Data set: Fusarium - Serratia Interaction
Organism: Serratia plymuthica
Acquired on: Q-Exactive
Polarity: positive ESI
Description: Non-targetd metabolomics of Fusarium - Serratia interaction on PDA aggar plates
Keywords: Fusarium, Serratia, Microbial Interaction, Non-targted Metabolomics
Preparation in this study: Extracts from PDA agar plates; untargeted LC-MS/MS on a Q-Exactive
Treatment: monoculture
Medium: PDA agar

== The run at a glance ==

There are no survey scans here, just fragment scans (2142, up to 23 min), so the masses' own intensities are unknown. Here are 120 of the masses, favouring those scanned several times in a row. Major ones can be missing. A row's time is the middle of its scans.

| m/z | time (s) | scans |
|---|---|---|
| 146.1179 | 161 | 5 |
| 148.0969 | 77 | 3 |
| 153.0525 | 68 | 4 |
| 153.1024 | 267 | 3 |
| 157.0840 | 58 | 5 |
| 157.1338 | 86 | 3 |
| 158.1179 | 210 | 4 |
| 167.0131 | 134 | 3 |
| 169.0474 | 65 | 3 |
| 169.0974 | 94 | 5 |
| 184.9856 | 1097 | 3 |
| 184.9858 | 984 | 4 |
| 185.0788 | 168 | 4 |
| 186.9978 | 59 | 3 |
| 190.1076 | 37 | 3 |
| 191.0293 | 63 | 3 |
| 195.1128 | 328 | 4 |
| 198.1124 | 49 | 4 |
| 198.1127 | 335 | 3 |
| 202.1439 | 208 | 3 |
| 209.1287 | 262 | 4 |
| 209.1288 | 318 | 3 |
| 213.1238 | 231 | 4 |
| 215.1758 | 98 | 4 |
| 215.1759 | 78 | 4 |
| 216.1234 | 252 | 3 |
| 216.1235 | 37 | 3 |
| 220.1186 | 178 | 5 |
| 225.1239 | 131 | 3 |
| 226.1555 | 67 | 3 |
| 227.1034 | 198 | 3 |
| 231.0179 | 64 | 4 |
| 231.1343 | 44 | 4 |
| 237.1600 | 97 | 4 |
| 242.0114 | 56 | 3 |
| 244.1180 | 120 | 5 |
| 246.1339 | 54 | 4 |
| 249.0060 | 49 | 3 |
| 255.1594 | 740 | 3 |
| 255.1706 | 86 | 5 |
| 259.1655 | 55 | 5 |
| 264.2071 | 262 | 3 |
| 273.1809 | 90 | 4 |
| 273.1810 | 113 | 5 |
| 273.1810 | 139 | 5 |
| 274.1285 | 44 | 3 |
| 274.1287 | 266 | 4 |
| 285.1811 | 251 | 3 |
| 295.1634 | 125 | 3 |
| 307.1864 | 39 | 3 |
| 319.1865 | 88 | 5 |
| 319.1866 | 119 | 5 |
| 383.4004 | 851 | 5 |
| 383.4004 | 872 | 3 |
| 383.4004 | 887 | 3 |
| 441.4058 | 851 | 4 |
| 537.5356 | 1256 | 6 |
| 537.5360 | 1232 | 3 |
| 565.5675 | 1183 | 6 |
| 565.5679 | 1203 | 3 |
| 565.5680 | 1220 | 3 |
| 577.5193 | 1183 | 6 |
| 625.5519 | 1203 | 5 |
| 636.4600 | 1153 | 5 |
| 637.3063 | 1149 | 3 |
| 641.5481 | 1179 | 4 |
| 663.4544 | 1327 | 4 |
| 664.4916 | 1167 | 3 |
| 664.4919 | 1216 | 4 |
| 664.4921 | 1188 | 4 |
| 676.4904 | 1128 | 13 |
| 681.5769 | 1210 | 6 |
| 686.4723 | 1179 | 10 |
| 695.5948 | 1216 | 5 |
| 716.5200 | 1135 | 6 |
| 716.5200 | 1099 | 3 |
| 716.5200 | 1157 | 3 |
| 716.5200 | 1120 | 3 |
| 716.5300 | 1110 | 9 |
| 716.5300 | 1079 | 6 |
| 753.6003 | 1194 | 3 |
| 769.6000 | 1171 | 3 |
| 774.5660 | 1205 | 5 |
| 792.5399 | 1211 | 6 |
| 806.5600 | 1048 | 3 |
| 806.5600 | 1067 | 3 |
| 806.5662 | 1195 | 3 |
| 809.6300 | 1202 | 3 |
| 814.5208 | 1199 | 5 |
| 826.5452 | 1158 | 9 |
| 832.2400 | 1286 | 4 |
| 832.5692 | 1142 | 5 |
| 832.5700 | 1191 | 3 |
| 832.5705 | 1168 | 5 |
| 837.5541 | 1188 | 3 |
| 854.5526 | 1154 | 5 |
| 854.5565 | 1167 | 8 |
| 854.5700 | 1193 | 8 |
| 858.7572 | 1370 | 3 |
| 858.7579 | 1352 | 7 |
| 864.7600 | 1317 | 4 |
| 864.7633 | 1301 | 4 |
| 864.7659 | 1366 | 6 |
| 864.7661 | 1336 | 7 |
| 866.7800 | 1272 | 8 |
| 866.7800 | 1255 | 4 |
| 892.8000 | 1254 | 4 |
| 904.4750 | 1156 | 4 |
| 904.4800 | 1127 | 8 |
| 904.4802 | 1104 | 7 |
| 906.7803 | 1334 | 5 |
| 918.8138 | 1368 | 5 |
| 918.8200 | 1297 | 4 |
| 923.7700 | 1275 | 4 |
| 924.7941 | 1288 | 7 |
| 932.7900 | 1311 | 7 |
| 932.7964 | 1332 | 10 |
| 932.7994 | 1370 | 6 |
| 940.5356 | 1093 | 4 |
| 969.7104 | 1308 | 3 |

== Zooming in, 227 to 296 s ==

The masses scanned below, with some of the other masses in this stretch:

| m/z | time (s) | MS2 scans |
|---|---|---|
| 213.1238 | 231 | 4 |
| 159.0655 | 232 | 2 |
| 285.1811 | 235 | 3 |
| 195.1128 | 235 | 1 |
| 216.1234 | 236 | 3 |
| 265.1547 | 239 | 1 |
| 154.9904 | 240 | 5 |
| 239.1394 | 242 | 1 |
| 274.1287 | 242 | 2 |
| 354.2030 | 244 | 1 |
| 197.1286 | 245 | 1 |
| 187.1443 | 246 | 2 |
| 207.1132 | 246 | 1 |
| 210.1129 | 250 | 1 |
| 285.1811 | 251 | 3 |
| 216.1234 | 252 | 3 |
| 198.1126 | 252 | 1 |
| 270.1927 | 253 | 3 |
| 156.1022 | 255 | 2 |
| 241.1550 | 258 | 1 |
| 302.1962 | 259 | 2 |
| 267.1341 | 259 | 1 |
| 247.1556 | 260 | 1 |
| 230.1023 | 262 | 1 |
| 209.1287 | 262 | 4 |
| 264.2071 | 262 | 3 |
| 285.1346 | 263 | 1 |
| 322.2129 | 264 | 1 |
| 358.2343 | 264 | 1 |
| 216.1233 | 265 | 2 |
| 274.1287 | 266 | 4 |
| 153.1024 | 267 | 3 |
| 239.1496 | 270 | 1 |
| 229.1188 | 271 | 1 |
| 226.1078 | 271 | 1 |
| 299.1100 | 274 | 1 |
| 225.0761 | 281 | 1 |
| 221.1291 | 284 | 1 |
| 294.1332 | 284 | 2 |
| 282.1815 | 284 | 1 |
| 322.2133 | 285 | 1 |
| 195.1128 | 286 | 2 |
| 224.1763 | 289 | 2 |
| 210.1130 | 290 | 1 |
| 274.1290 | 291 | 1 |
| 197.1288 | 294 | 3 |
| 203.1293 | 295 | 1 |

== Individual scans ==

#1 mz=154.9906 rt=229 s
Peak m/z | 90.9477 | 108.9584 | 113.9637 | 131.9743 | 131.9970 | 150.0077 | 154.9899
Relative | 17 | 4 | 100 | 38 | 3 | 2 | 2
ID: Reads as inorganic or metal-containing ion.

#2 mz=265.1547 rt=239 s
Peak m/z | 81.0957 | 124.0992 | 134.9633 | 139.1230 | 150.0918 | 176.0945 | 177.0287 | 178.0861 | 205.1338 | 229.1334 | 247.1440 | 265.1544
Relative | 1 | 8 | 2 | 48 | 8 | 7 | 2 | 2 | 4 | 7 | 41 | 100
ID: Ion formula probably C14H21N2O3+.
Peaks: m/z 265.1544 C14H21N2O3+ (precursor) | m/z 247.1440 C14H19N2O2+ (H2O lost) | m/z 229.1334 C14H17N2O+ (2 H2O lost) | m/z 205.1338 C12H17N2O+ (C2H4O2 lost) | m/z 176.0945 C10H12N2O+• | m/z 150.0918 C9H12NO+ | m/z 139.1230 C8H15N2+

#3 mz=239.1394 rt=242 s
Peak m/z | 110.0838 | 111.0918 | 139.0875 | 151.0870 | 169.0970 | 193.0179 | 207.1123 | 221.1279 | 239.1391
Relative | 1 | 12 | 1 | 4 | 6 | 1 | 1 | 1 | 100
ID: Ion formula probably C12H19N2O3+.
Peaks: m/z 239.1391 C12H19N2O3+ (precursor) | m/z 221.1279 C12H17N2O2+ (H2O lost) | m/z 207.1123 C11H15N2O2+ (CH4O lost) | m/z 169.0970 C8H13N2O2+ (C4H6O lost) | m/z 151.0870 C8H11N2O+ (C4H8O2 lost) | m/z 139.0875 C7H11N2O+ | m/z 111.0918 C6H11N2+

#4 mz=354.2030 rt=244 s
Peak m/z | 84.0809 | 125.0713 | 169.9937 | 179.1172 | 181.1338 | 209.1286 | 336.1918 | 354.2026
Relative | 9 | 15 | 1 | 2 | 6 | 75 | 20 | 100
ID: Ion formula probably C17H28N3O5+.
Peaks: m/z 354.2026 C17H28N3O5+ (precursor) | m/z 336.1918 C17H26N3O4+ (H2O lost) | m/z 209.1286 C11H17N2O2+ | m/z 181.1338 C10H17N2O+ | m/z 125.0713 C6H9N2O+ | m/z 84.0809 C5H10N+

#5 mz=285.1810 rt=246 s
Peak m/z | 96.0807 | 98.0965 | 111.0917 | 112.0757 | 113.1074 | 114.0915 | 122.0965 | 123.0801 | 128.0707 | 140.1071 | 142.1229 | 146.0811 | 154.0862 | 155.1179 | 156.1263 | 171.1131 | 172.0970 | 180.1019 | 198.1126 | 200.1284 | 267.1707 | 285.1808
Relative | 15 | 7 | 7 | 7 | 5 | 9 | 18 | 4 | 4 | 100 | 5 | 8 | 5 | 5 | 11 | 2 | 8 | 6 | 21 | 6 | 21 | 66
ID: The ion is C14H25N2O4+.
Peaks: m/z 285.1808 C14H25N2O4+ (precursor) | m/z 267.1707 C14H23N2O3+ (H2O lost) | m/z 200.1284 C10H18NO3+ (C4H7NO lost) | m/z 198.1126 C10H16NO3+ (C4H9NO lost) | m/z 180.1019 C10H14NO2+ | m/z 172.0970 C8H14NO3+ | m/z 155.1179 C8H15N2O+ | m/z 154.0862 C8H12NO2+ | m/z 146.0811 C6H12NO3+ | m/z 142.1229 C8H16NO+ | m/z 140.1071 C8H14NO+ | m/z 128.0707 C6H10NO2+ | m/z 122.0965 C8H12N+ | m/z 114.0915 C6H12NO+ | m/z 113.1074 C6H13N2+ | m/z 112.0757 C6H10NO+ | m/z 111.0917 C6H11N2+ | m/z 98.0965 C6H12N+ | m/z 96.0807 C6H10N+

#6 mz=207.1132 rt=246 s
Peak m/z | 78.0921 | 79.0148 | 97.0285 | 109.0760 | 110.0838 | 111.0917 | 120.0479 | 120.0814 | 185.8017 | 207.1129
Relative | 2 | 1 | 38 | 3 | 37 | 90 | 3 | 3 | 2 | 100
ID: The ion is C11H15N2O2+. Class: Azoles.
Ranked candidates for C11H14N2O2 [M+H]+: 2-(2,5-dimethylpyrazol-3-yl)-1-(furan-3-yl)ethanol, Cc1cc(CC(O)c2ccoc2)n(C)n1 (0.26) | 2-(2,5-dimethylpyrazol-3-yl)-1-(furan-2-yl)ethanol, Cc1cc(CC(O)c2ccco2)n(C)n1 (0.04) | 2-(1,3,5-trimethylpyrazol-4-yl)-2,3-dihydropyran-4-one, Cc1nn(C)c(C)c1C1CC(=O)C=CO1 (0.04) | not listed (0.66)
Peaks: m/z 207.1129 C11H15N2O2+ (precursor) | m/z 111.0917 C6H11N2+ (C5H4O2 lost) | m/z 97.0285 C5H5O2+

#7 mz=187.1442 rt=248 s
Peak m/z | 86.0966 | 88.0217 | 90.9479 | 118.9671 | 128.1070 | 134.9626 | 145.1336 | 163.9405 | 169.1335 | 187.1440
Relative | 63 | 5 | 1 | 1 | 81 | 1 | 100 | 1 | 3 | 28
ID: C9H18N2O2, seen as [M+H]+; assigned to N-(5-acetamidopentyl)acetamide, CC(=O)NCCCCCNC(C)=O. Class: Carboxylic acids and derivatives.
Ranked candidates for C9H18N2O2 [M+H]+: N-(5-acetamidopentyl)acetamide, CC(=O)NCCCCCNC(C)=O (1.00) | not listed (0.00)
Peaks: m/z 187.1440 C9H19N2O2+ (precursor) | m/z 145.1336 C7H17N2O+ (C2H2O lost) | m/z 128.1070 C7H14NO+ from *CCCCCNC(C)=O | m/z 86.0966 C5H12N+

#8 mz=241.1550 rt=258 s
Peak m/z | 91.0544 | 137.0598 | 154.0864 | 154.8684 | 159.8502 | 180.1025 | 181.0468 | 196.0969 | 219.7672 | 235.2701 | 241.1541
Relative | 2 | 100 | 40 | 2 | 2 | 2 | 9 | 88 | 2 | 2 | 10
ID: Ion C12H21N2O3+, likely [M+NH4]+ of C12H17NO3; structure open. Class: Phenols.
Ranked candidates for C12H17NO3 [M+NH4]+: N-[2-(3,4-dihydroxyphenyl)ethyl]butanamide, CCCC(=O)NCCc1ccc(O)c(O)c1 (in silico) (0.21) | not listed (0.79)
Peaks: m/z 241.1541 C12H21N2O3+ (precursor) | m/z 196.0969 C10H14NO3+ (C2H7N lost) | m/z 154.0864 C8H12NO2+ (C4H9NO lost) | m/z 137.0598 C8H9O2+

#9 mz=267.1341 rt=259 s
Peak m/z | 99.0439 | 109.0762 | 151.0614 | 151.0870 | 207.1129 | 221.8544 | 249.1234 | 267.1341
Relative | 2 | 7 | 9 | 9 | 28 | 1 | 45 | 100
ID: The ion is C13H19N2O4+.
Peaks: m/z 267.1341 C13H19N2O4+ (precursor) | m/z 249.1234 C13H17N2O3+ (H2O lost) | m/z 207.1129 C11H15N2O2+ (C2H4O2 lost) | m/z 151.0870 C8H11N2O+ | m/z 109.0762 C6H9N2+ | m/z 99.0439 C5H7O2+

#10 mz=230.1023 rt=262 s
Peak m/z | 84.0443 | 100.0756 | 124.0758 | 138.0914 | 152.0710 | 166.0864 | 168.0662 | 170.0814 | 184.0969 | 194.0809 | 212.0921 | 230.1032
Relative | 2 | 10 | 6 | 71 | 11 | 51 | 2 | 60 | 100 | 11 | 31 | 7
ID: Ion C10H16NO5+, likely [M+H]+ of C10H15NO5; structure open. Class: Carboxylic acids and derivatives.
Ranked candidates for C10H15NO5 [M+H]+: 2-(2-oxopiperidin-1-yl)pentanedioic acid, O=C(O)CCC(C(=O)O)N1CCCCC1=O (0.44) | CC(C)C(C(=O)O)N1C(=O)CCC1C(=O)O (in silico) (0.08) | not listed (0.48)
Peaks: m/z 230.1032 C10H16NO5+ (precursor) | m/z 212.0921 C10H14NO4+ (H2O lost) | m/z 194.0809 C10H12NO3+ (2 H2O lost) | m/z 184.0969 C9H14NO3+ (CH2O2 lost) | m/z 170.0814 C8H12NO3+ (C2H4O2 lost) | m/z 166.0864 C9H12NO2+ (CH2O2 + H2O lost) | m/z 152.0710 C8H10NO2+ (C2H6O3 lost) | m/z 138.0914 C8H12NO+ (C2H4O4 lost) | m/z 124.0758 C7H10NO+ | m/z 100.0756 C5H10NO+

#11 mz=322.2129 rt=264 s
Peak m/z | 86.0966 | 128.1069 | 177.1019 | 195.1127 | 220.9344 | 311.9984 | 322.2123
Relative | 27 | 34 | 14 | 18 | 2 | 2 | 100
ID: Best formula C17H27N3O3 as [M+H]+; not identified further.
Peaks: m/z 322.2123 C17H28N3O3+ (precursor) | m/z 195.1127 C10H15N2O2+ | m/z 177.1019 C10H13N2O+ | m/z 128.1069 C7H14NO+ | m/z 86.0966 C5H12N+

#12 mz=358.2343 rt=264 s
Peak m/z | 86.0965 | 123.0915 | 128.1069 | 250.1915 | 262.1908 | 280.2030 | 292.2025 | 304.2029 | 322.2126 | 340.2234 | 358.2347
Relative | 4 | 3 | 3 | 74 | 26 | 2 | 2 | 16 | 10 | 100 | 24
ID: Formula only (level 4): C17H31N3O5, [M+H]+.
Peaks: m/z 358.2347 C17H32N3O5+ (precursor) | m/z 340.2234 C17H30N3O4+ (H2O lost) | m/z 322.2126 C17H28N3O3+ (2 H2O lost) | m/z 304.2029 C17H26N3O2+ (3 H2O lost) | m/z 262.1908 C15H24N3O+ | m/z 250.1915 C14H24N3O+

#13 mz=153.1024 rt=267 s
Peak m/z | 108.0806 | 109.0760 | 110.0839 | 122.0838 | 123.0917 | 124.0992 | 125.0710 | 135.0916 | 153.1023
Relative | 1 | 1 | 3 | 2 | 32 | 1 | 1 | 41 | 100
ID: Ion C8H13N2O+, likely [M+H]+ of C8H12N2O; structure open.
Peaks: m/z 153.1023 C8H13N2O+ (precursor) | m/z 135.0916 C8H11N2+ (H2O lost) | m/z 123.0917 C7H11N2+ (CH2O lost)

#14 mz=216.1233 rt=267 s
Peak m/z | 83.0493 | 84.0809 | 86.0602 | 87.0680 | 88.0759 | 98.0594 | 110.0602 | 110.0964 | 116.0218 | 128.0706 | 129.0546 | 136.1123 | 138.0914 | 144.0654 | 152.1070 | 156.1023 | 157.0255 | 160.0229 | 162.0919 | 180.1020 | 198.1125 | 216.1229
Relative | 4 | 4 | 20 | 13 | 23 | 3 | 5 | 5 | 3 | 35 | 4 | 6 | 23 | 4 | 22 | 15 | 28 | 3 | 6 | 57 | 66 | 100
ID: Ion C10H18NO4+, likely [M+H]+ of C10H17NO4; structure open.
Peaks: m/z 216.1229 C10H18NO4+ (precursor) | m/z 198.1125 C10H16NO3+ (H2O lost) | m/z 180.1020 C10H14NO2+ (2 H2O lost) | m/z 162.0919 C10H12NO+ (3 H2O lost) | m/z 156.1023 C8H14NO2+ (C2H4O2 lost) | m/z 152.1070 C9H14NO+ (CH2O2 + H2O lost) | m/z 144.0654 C6H10NO3+ (C4H8O lost) | m/z 138.0914 C8H12NO+ (C2H6O3 lost) | m/z 136.1123 C9H14N+ (CH4O4 lost) | m/z 129.0546 C6H9O3+ (C4H9NO lost) | m/z 128.0706 C6H10NO2+ (C4H8O2 lost) | m/z 110.0964 C7H12N+ | m/z 110.0602 C6H8NO+ | m/z 98.0594 C5H8NO+ | m/z 88.0759 C4H10NO+ | m/z 86.0602 C4H8NO+ | m/z 84.0809 C5H10N+ | m/z 83.0493 C5H7O+

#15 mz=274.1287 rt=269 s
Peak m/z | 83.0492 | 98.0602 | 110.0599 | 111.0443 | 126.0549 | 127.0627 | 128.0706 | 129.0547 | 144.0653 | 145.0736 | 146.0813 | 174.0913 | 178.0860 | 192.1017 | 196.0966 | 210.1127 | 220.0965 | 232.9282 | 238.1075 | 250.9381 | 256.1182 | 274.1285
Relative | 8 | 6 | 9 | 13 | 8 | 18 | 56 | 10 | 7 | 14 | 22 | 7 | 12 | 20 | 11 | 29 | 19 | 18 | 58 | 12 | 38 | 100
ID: Ion C12H20NO6+, likely [M+H]+ of C12H19NO6; structure open.
Peaks: m/z 274.1285 C12H20NO6+ (precursor) | m/z 256.1182 C12H18NO5+ (H2O lost) | m/z 238.1075 C12H16NO4+ (2 H2O lost) | m/z 220.0965 C12H14NO3+ (3 H2O lost) | m/z 210.1127 C11H16NO3+ (CH2O2 + H2O lost) | m/z 196.0966 C10H14NO3+ (C2H6O3 lost) | m/z 192.1017 C11H14NO2+ | m/z 178.0860 C10H12NO2+ | m/z 174.0913 C11H12NO+ | m/z 146.0813 C6H12NO3+ | m/z 144.0653 C6H10NO3+ | m/z 129.0547 C6H9O3+ | m/z 128.0706 C6H10NO2+ | m/z 126.0549 C6H8NO2+ | m/z 111.0443 C6H7O2+ | m/z 110.0599 C6H8NO+ | m/z 98.0602 C5H8NO+ | m/z 83.0492 C5H7O+

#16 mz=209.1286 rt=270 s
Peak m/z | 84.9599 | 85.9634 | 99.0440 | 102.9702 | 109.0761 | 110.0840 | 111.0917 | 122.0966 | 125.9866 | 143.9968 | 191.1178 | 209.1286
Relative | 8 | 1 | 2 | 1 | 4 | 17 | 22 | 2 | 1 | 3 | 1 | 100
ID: The ion is C11H17N2O2+. Class: Azoles.
Peaks: m/z 209.1286 C11H17N2O2+ (precursor) | m/z 122.0966 C8H12N+ (C3H5NO2 lost) | m/z 111.0917 C6H11N2+ (C5H6O2 lost) | m/z 109.0761 C6H9N2+ | m/z 99.0440 C5H7O2+

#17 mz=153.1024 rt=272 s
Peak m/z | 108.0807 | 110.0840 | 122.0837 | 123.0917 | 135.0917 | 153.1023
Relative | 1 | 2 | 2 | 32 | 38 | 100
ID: Ion C8H13N2O+, likely [M+H]+ of C8H12N2O; structure open.
Peaks: m/z 153.1023 C8H13N2O+ (precursor) | m/z 135.0917 C8H11N2+ (H2O lost) | m/z 123.0917 C7H11N2+ (CH2O lost)

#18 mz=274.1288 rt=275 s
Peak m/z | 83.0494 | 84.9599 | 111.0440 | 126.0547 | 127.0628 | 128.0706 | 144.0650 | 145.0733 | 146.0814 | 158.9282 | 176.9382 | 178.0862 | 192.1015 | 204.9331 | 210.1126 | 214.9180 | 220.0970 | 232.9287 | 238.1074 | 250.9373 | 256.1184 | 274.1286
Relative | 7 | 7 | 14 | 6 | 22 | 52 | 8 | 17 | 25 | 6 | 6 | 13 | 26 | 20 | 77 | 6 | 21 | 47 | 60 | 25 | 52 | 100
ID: Ion C12H20NO6+, likely [M+H]+ of C12H19NO6; structure open.
Peaks: m/z 274.1286 C12H20NO6+ (precursor) | m/z 256.1184 C12H18NO5+ (H2O lost) | m/z 238.1074 C12H16NO4+ (2 H2O lost) | m/z 220.0970 C12H14NO3+ (3 H2O lost) | m/z 210.1126 C11H16NO3+ (CH2O2 + H2O lost) | m/z 192.1015 C11H14NO2+ | m/z 178.0862 C10H12NO2+ | m/z 146.0814 C6H12NO3+ | m/z 144.0650 C6H10NO3+ | m/z 128.0706 C6H10NO2+ | m/z 126.0547 C6H8NO2+ | m/z 111.0440 C6H7O2+ | m/z 83.0494 C5H7O+

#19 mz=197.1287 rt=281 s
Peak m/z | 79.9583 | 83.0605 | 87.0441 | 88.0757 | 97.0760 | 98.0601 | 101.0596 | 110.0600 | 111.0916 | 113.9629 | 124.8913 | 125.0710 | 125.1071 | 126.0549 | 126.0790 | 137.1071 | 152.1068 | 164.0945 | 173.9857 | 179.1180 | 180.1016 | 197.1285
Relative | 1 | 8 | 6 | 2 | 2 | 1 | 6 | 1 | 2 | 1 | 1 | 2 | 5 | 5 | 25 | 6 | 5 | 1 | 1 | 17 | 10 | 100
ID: The ion is C10H17N2O2+.
Peaks: m/z 197.1285 C10H17N2O2+ (precursor) | m/z 180.1016 C10H14NO2+ (NH3 lost) | m/z 179.1180 C10H15N2O+ (H2O lost) | m/z 152.1068 C9H14NO+ (CH3NO lost) | m/z 137.1071 C8H13N2+ (C2H4O2 lost) | m/z 126.0549 C6H8NO2+ (C4H9N lost) | m/z 125.1071 C7H13N2+ (C3H4O2 lost) | m/z 125.0710 C6H9N2O+ (C4H8O lost) | m/z 111.0916 C6H11N2+ (C4H6O2 lost) | m/z 110.0600 C6H8NO+ (C4H9NO lost) | m/z 101.0596 C5H9O2+ (C5H8N2 lost) | m/z 98.0601 C5H8NO+ (C5H9NO lost) | m/z 97.0760 C5H9N2+ | m/z 88.0757 C4H10NO+ | m/z 87.0441 C4H7O2+ | m/z 83.0605 C4H7N2+

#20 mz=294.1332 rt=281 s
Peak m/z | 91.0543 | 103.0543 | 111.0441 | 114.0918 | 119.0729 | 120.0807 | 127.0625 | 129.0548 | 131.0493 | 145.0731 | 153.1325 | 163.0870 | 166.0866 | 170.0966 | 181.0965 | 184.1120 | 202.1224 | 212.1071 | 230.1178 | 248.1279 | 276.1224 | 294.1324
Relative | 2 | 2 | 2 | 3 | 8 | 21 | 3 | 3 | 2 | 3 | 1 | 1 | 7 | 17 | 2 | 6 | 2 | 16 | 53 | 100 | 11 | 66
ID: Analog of 2-[[(1R)-1-carboxy-2-phenylethyl]amino]pentanedioic acid (O=C(O)CCC(NC(Cc1ccccc1)C(=O)O)C(=O)O); mass difference -1.9793, +CH2 -O. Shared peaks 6, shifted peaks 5. Formula C15H19NO5, [M+H]+. The formula is firmer than the structure.
Peaks: m/z 294.1324 C15H20NO5+ (precursor) | m/z 248.1279 C14H18NO3+ (CH2O2 lost) | m/z 230.1178 C14H16NO2+ (CH2O2 + H2O lost) | m/z 212.1071 C14H14NO+ | m/z 202.1224 C13H16NO+ (C2H4O4 lost) | m/z 184.1120 C13H14N+ | m/z 166.0866 C9H12NO2+ | m/z 131.0493 C9H7O+ | m/z 129.0548 C6H9O3+ | m/z 120.0807 C8H10N+ | m/z 103.0543 C8H7+ | m/z 91.0543 C7H7+

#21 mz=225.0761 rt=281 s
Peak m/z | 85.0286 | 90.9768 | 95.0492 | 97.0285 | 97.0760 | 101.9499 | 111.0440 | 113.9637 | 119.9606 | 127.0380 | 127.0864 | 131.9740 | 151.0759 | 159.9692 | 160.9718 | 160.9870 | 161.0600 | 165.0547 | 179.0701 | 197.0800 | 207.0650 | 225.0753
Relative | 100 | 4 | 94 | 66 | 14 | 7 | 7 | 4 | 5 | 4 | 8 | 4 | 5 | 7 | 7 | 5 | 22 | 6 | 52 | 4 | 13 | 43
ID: The ion is C11H13O5+.
Peaks: m/z 225.0753 C11H13O5+ (precursor) | m/z 207.0650 C11H11O4+ (H2O lost) | m/z 197.0800 C10H13O4+ (CO lost) | m/z 179.0701 C10H11O3+ (CH2O2 lost) | m/z 165.0547 C9H9O3+ (C2H4O2 lost) | m/z 161.0600 C10H9O2+ (CH2O2 + H2O lost) | m/z 151.0759 C9H11O2+ (C2H2O3 lost) | m/z 111.0440 C6H7O2+ | m/z 97.0285 C5H5O2+ | m/z 95.0492 C6H7O+ | m/z 85.0286 C4H5O2+

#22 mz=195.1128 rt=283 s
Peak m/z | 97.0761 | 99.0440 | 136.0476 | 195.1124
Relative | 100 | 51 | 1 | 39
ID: Ion C10H15N2O2+, likely [M+H]+ of C10H14N2O2; structure open.
Peaks: m/z 195.1124 C10H15N2O2+ (precursor) | m/z 99.0440 C5H7O2+ (C5H8N2 lost) | m/z 97.0761 C5H9N2+ (C5H6O2 lost)

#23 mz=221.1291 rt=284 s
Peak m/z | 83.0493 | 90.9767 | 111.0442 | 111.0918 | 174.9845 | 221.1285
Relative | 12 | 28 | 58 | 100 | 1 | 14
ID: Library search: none. Ranked ion formulas (unconfirmed): C12H17N2O2+ 0.61. If right, neutral C12H16N2O2, [M+H]+. If C12H17N2O2+: peaks explained: 111.0918 C6H11N2+, 111.0442 C6H7O2+, 83.0493 C5H7O+.

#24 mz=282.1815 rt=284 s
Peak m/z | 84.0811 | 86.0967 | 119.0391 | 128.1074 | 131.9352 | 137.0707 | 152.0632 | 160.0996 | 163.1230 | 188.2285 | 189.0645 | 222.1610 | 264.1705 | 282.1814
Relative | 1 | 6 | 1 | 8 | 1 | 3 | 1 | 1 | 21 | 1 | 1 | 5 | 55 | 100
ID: Ion formula probably C14H24N3O3+.
Peaks: m/z 282.1814 C14H24N3O3+ (precursor) | m/z 264.1705 C14H22N3O2+ (H2O lost) | m/z 222.1610 C12H20N3O+ (C2H4O2 lost) | m/z 163.1230 C10H15N2+ | m/z 137.0707 C7H9N2O+ | m/z 128.1074 C7H14NO+ | m/z 86.0967 C5H12N+

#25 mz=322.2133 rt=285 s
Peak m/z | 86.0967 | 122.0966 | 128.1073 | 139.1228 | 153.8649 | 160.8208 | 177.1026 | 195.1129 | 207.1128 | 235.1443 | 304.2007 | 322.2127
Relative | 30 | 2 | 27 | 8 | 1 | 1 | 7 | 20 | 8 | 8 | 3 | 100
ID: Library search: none. Ranked ion formulas (unconfirmed): C17H28N3O3+ 0.69. If right, neutral C17H27N3O3, [M+H]+. If C17H28N3O3+: assigned product ions: 304.2007 C17H26N3O2+, 235.1443 C13H19N2O2+, 207.1128 C11H15N2O2+, 195.1129 C10H15N2O2+, 177.1026 C10H13N2O+, 139.1228 C8H15N2+, 128.1073 C7H14NO+, 122.0966 C8H12N+, 86.0967 C5H12N+.

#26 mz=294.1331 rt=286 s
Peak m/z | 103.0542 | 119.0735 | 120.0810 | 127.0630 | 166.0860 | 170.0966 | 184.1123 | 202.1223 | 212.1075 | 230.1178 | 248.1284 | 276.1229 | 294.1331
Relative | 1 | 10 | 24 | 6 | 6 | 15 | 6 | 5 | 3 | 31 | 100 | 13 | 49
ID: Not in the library, but it fragments like a known compound (O=C(O)CCCC(NC(Cc1ccccc1)C(=O)O)C(=O)O) offset by -15.9949 = -O. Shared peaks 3, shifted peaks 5. So [M+H]+ of C15H19NO5. The formula is firmer than the structure.
Peaks: m/z 294.1331 C15H20NO5+ (precursor) | m/z 248.1284 C14H18NO3+ (CH2O2 lost) | m/z 230.1178 C14H16NO2+ (CH2O2 + H2O lost) | m/z 212.1075 C14H14NO+ | m/z 202.1223 C13H16NO+ (C2H4O4 lost) | m/z 184.1123 C13H14N+ | m/z 166.0860 C9H12NO2+ | m/z 120.0810 C8H10N+ | m/z 119.0735 C8H9N+• | m/z 103.0542 C8H7+

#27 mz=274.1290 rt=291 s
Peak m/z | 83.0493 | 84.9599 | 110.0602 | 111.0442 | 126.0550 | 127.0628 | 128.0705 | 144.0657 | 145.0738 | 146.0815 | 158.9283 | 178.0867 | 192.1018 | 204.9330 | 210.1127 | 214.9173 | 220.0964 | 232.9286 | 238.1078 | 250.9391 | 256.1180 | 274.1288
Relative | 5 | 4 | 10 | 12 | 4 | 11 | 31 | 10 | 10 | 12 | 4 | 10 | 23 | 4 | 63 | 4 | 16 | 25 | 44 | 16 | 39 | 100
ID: Ion C12H20NO6+, likely [M+H]+ of C12H19NO6; structure open.
Peaks: m/z 274.1288 C12H20NO6+ (precursor) | m/z 256.1180 C12H18NO5+ (H2O lost) | m/z 238.1078 C12H16NO4+ (2 H2O lost) | m/z 220.0964 C12H14NO3+ (3 H2O lost) | m/z 210.1127 C11H16NO3+ (CH2O2 + H2O lost) | m/z 192.1018 C11H14NO2+ | m/z 178.0867 C10H12NO2+ | m/z 146.0815 C6H12NO3+ | m/z 144.0657 C6H10NO3+ | m/z 128.0705 C6H10NO2+ | m/z 126.0550 C6H8NO2+ | m/z 111.0442 C6H7O2+ | m/z 110.0602 C6H8NO+ | m/z 83.0493 C5H7O+

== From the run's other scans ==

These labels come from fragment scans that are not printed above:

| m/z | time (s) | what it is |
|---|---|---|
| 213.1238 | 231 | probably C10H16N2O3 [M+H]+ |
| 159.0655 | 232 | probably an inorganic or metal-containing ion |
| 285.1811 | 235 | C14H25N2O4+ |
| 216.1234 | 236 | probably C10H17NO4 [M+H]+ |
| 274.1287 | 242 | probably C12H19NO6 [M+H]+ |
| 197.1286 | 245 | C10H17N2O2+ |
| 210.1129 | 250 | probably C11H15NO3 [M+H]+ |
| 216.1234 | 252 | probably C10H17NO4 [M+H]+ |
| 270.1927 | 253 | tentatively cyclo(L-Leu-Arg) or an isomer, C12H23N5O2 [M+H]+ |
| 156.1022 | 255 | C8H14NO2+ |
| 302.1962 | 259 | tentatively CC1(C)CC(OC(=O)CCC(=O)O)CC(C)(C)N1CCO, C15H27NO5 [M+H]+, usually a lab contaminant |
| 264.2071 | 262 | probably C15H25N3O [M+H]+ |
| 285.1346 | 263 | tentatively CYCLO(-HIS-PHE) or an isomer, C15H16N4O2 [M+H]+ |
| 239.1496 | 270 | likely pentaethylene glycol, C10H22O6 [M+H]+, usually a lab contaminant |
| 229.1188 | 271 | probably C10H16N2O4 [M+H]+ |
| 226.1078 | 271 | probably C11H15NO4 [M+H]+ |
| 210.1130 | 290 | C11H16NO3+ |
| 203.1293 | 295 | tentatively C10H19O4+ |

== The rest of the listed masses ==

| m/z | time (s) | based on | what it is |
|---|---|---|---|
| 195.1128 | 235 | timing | probably [M+H-H2O]+ of the molecule that gives 213.1238 (C10H16N2O3) |
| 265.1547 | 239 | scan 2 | tentatively C14H21N2O3+ |
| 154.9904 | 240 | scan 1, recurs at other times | probably an inorganic or metal-containing ion (perhaps background, or a peak's tail) |
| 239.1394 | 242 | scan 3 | tentatively C12H19N2O3+ |
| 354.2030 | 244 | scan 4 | tentatively C17H28N3O5+ |
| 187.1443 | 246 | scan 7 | N-(5-acetamidopentyl)acetamide, C9H18N2O2 [M+H]+ |
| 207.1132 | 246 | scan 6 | C11H15N2O2+ |
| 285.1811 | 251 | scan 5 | C14H25N2O4+ |
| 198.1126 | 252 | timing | probably [M+H-H2O]+ of the molecule that gives 216.1234 (C10H17NO4) |
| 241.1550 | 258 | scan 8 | probably C12H17NO3 [M+NH4]+ |
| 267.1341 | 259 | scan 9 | C13H19N2O4+ |
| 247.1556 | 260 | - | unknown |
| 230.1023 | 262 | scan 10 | probably C10H15NO5 [M+H]+ |
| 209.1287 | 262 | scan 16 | C11H17N2O2+ |
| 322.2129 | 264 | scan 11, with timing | probably [M+H-2H2O]+ of the molecule that gives 358.2343 (C17H31N3O5) |
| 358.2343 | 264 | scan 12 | probably C17H31N3O5 [M+H]+ |
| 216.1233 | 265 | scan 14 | probably C10H17NO4 [M+H]+ |
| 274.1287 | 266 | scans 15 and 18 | probably C12H19NO6 [M+H]+ |
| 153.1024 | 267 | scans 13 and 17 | probably C8H12N2O [M+H]+ |
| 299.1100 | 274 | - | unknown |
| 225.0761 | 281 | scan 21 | C11H13O5+ |
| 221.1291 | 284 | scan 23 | unknown |
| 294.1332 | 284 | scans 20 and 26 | probably C15H19NO5 [M+H]+ |
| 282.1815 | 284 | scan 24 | tentatively C14H24N3O3+ |
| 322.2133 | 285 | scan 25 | unknown |
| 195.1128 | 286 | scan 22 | probably C10H14N2O2 [M+H]+ |
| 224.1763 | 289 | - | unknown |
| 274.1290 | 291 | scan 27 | probably C12H19NO6 [M+H]+ |
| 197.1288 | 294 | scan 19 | C10H17N2O2+ |

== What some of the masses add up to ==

- At 231 s, 2 masses probably come from one molecule, C10H16N2O3: 213.1238 [M+H]+ and 195.1128 [M+H-H2O]+.
- At 252 s, 2 masses probably come from one molecule, C10H17NO4: 216.1234 [M+H]+ and 198.1126 [M+H-H2O]+.
- At 264 s, 2 masses probably come from one molecule, C17H31N3O5: 358.2343 [M+H]+ and 322.2129 [M+H-2H2O]+.